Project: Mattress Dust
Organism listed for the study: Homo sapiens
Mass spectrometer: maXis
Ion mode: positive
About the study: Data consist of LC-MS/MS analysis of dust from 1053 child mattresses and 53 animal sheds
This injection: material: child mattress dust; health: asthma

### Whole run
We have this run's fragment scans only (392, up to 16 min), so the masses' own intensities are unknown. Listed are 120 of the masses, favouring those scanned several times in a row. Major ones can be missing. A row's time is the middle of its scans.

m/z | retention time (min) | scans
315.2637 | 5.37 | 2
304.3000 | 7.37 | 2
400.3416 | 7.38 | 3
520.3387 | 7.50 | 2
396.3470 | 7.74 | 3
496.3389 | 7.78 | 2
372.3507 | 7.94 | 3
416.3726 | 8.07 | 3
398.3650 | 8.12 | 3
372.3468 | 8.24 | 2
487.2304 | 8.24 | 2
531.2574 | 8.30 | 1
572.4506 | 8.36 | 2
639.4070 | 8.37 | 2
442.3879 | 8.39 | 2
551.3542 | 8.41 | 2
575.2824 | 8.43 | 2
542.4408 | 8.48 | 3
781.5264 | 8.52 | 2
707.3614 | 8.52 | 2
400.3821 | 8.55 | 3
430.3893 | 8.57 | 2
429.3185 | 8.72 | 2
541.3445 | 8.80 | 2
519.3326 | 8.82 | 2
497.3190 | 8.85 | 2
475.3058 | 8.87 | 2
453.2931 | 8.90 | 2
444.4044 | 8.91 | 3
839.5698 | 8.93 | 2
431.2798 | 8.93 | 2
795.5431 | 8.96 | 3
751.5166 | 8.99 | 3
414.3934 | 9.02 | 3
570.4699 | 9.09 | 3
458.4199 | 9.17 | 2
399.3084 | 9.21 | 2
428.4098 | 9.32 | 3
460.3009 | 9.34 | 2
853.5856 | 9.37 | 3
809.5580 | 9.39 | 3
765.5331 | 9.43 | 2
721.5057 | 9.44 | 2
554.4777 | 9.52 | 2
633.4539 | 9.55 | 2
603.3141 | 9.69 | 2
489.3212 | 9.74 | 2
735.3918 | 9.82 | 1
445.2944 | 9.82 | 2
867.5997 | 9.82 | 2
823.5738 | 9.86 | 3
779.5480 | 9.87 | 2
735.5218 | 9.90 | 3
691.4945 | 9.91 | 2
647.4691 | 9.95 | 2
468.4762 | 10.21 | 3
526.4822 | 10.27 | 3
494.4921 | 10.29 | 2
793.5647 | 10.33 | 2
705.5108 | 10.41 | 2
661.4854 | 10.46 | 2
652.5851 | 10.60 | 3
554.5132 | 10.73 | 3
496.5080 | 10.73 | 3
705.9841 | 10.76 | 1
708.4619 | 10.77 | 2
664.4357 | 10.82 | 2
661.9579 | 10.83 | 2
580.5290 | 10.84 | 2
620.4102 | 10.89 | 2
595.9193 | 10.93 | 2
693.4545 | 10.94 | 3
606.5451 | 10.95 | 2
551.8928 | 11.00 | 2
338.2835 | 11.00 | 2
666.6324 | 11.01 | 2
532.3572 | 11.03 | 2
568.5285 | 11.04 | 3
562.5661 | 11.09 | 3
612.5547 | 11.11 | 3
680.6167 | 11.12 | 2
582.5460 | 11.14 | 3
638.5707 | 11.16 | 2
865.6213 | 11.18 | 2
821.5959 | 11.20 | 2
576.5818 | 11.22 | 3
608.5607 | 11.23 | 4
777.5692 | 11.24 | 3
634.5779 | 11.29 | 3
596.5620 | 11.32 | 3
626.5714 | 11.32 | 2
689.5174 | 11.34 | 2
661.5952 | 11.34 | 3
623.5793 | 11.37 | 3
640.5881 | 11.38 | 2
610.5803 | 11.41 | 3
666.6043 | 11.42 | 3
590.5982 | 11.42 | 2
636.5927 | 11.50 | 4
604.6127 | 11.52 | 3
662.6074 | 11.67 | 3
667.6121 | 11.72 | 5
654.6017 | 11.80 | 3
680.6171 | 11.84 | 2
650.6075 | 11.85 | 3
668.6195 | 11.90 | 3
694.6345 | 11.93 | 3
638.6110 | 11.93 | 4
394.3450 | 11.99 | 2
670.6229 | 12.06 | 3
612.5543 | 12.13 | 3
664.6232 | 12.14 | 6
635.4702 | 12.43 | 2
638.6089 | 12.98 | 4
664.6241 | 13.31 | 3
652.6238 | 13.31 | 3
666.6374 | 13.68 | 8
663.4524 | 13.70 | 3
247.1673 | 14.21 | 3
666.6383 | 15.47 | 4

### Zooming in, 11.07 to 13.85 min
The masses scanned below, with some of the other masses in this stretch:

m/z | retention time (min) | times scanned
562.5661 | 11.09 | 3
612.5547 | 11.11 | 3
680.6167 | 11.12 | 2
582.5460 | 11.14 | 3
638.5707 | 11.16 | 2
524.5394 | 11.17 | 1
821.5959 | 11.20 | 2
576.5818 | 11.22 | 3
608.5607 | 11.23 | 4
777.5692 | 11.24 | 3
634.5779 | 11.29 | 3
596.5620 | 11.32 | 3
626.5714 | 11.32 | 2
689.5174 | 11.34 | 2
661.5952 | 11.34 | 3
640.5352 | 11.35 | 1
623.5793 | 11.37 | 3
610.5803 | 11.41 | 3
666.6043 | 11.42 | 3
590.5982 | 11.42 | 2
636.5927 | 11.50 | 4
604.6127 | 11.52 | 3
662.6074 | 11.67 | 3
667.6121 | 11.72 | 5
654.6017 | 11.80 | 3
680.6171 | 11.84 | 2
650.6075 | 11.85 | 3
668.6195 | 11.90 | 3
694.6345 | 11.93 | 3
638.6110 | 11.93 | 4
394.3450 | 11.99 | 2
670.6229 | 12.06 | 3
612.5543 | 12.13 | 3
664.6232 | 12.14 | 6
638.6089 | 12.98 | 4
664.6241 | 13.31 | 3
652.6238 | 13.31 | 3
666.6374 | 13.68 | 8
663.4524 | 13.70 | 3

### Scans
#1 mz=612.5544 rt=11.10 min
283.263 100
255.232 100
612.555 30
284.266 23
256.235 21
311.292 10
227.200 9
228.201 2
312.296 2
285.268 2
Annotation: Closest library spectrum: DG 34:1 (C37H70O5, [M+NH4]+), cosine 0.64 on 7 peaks; too weak to name it.

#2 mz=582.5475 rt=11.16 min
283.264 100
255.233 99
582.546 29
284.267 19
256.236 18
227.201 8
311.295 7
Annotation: Best ion formula, uncertain: C36H72NO4+. Class: Fatty Acyls.
Assigned peaks:
- 582.546 C36H72NO4+ (precursor)
- 283.264 C18H35O2+
- 255.233 C16H31O2+
- 227.201 C14H27O2+

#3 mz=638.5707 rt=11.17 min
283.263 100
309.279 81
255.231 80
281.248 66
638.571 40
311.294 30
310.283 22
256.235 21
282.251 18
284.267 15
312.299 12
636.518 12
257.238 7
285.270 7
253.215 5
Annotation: C39H76NO5+; most likely C39H76NO5 as [M]+. No structure assigned.
Chance of each structure for C39H76NO5 [M]+:
- CCCCCCCCC=CCCCCCCCC(=O)OCC[N+](C)(CCO)CCOC(=O)CCCCCCCCCCCCC (in silico) 0.15
- something else 0.85
Assigned peaks:
- 638.571 C39H76NO5+ (precursor)
- 309.279 C20H37O2+
- 283.263 C18H35O2+
- 281.248 C18H33O2+
- 255.231 C16H31O2+
- 253.215 C16H29O2+

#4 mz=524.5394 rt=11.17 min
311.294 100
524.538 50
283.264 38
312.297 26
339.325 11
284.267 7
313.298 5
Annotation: Candidate ion formulas, none certain: C34H70NO2+ 0.42.

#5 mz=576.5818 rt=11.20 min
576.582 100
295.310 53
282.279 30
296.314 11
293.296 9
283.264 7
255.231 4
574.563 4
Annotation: C37H74N3O+; most likely C37H74N3O as [M]+. No structure assigned. Class: Fatty Acyls.
Chance of each structure:
- CCCCCCCCCCCCCCCC(=O)NCC[N+]1(C)CCN=C1CCCCCCCCCCCCCCC as [M]+ 0.46
- CCCCCCCCCCCCCCCCC1=NCCN1CCNC(=O)CCCCCCCCCCCCCCC as [M+H]+ 0.12
- CCCCCCCCCCCCCCCC(=O)NCCN1CC[N+](C)=C1CCCCCCCCCCCCCCC as [M]+ 0.03
- something else 0.39
Assigned peaks:
- 576.582 C37H74N3O+ (precursor)
- 295.310 C19H39N2+
- 293.296 C19H37N2+
- 282.279 C18H36NO+

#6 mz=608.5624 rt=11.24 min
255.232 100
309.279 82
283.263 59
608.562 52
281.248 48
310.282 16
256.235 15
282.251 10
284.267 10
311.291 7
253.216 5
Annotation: Best ion formula, uncertain: C38H74NO4+.
Chance of each structure for C38H74NO4 [M]+:
- CCCCCCCCC=CCCCCCCCC(=O)OCC[N+](C)(C)CCOC(=O)CCCCCCCCCCCCC (in silico) 0.20
- something else 0.80
Assigned peaks:
- 608.562 C38H74NO4+ (precursor)
- 309.279 C20H37O2+
- 283.263 C18H35O2+
- 281.248 C18H33O2+
- 255.232 C16H31O2+
- 253.216 C16H29O2+

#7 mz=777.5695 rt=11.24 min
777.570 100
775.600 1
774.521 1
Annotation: Ion formula C40H82NaO12+; adduct and structure open. This ion alone may not settle the call.

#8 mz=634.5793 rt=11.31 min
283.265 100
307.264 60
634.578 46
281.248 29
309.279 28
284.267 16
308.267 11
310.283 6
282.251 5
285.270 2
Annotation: C40H76NO4+; most likely C40H76NO4 as [M]+. No structure assigned.
Chance of each structure for C40H76NO4 [M]+:
- CCCCCC=CCC=CCCCCCCCC(=O)OCC[N+](C)(C)CCOC(=O)CCCCCCCCCCCCCCC (in silico) 0.20
- something else 0.80
Assigned peaks:
- 634.578 C40H76NO4+ (precursor)
- 309.279 C20H37O2+
- 307.264 C20H35O2+
- 283.265 C18H35O2+
- 281.248 C18H33O2+

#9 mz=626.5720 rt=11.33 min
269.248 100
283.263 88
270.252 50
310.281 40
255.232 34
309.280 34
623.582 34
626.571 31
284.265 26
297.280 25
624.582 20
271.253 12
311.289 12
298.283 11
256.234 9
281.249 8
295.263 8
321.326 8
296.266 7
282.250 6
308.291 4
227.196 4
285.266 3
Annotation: Best ion formula, uncertain: C38H76NO5+. This ion alone may not settle the call.
Assigned peaks:
- 626.571 C38H76NO5+ (precursor)
- 309.280 C20H37O2+
- 297.280 C19H37O2+
- 295.263 C19H35O2+
- 283.263 C18H35O2+
- 281.249 C18H33O2+
- 269.248 C17H33O2+
- 255.232 C16H31O2+

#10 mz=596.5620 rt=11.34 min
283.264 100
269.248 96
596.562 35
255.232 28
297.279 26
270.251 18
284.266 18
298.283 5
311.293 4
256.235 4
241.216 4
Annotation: Ion formula C37H74NO4+; adduct and structure open.
Assigned peaks:
- 596.562 C37H74NO4+ (precursor)
- 297.279 C19H37O2+
- 283.264 C18H35O2+
- 269.248 C17H33O2+
- 255.232 C16H31O2+

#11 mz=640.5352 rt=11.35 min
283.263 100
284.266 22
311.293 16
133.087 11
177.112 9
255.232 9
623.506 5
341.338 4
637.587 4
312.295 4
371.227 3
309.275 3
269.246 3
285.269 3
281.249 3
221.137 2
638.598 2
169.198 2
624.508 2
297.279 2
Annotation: C34H74NO9+; most likely C34H70O9 as [M+NH4]+. No structure assigned. A better scan would help confirm this.
Chance of each structure for C34H70O9 [M+NH4]+:
- CCCCCCCCCCCCCCCCCCOCCOCCOCCOCCOCCOCCOCCOCCO 0.37
- something else 0.63
Assigned peaks:
- 623.506 C34H71O9+
- 283.263 C18H35O2+
- 255.232 C16H31O2+

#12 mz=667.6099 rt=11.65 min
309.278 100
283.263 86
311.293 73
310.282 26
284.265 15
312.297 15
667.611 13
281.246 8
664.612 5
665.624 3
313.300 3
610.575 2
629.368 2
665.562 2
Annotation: Best ion formula, uncertain: C41H80NO5+. What was isolated is the M+1 isotope of that ion.

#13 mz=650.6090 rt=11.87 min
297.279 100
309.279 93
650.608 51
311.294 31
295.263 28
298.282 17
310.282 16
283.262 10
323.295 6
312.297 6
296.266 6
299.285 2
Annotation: Ion formula C41H80NO4+; adduct and structure open. This ion alone may not settle the call.
Assigned peaks:
- 650.608 C41H80NO4+ (precursor)
- 323.295 C21H39O2+
- 309.279 C20H37O2+
- 297.279 C19H37O2+
- 295.263 C19H35O2+
- 283.262 C18H35O2+

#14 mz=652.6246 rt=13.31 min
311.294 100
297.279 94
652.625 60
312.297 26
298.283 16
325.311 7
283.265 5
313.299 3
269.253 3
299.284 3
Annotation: Best ion formula, uncertain: C41H82NO4+.
Assigned peaks:
- 652.625 C41H82NO4+ (precursor)
- 325.311 C21H41O2+
- 297.279 C19H37O2+
- 283.265 C18H35O2+

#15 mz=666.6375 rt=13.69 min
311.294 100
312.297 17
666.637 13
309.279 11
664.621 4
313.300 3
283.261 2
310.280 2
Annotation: Best ion formula, uncertain: C42H84NO4+.
Assigned peaks:
- 666.637 C42H84NO4+ (precursor)
- 309.279 C20H37O2+

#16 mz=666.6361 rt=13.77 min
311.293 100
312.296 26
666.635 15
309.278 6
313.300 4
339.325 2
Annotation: Best ion formula, uncertain: C42H84NO4+.
Assigned peaks:
- 666.635 C42H84NO4+ (precursor)
- 309.278 C20H37O2+

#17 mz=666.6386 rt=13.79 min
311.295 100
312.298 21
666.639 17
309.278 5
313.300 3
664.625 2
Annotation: Best ion formula, uncertain: C42H84NO4+.
Assigned peaks:
- 666.639 C42H84NO4+ (precursor)
- 309.278 C20H37O2+

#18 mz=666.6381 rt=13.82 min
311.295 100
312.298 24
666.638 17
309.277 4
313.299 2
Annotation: Best ion formula, uncertain: C42H84NO4+.
Assigned peaks:
- 666.638 C42H84NO4+ (precursor)
- 309.277 C20H37O2+

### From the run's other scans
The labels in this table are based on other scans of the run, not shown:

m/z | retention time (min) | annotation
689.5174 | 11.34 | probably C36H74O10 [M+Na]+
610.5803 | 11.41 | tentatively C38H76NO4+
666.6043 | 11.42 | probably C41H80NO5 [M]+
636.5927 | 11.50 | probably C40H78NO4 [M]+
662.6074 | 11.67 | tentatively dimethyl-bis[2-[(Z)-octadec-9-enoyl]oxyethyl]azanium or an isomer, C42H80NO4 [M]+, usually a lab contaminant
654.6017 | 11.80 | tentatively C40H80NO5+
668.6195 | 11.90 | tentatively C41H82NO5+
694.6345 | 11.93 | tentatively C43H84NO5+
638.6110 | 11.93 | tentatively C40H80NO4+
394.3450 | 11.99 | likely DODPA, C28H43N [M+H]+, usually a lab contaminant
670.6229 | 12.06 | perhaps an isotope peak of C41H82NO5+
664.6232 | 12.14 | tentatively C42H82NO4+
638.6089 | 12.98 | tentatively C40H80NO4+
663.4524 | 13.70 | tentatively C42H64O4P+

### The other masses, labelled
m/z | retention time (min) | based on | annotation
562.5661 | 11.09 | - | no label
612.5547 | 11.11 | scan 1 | no label
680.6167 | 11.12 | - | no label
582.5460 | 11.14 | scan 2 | tentatively C36H72NO4+
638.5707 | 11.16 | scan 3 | probably C39H76NO5 [M]+
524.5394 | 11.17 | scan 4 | no label
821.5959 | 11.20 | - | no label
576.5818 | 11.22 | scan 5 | probably C37H74N3O [M]+
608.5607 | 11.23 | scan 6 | tentatively C38H74NO4+
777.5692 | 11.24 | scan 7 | probably C40H82NaO12+
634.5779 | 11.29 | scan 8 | probably C40H76NO4 [M]+
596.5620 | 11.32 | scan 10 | C37H74NO4+
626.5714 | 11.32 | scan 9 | tentatively C38H76NO5+
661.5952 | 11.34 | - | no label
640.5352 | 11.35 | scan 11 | probably C34H70O9 [M+NH4]+
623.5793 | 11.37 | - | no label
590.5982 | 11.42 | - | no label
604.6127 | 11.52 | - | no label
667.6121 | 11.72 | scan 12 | perhaps an isotope peak of C41H80NO5+
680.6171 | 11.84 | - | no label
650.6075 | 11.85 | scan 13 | probably C41H80NO4+
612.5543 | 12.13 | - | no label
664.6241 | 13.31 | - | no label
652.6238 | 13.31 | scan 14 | tentatively C41H82NO4+
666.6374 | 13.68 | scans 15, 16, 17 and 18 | tentatively C42H84NO4+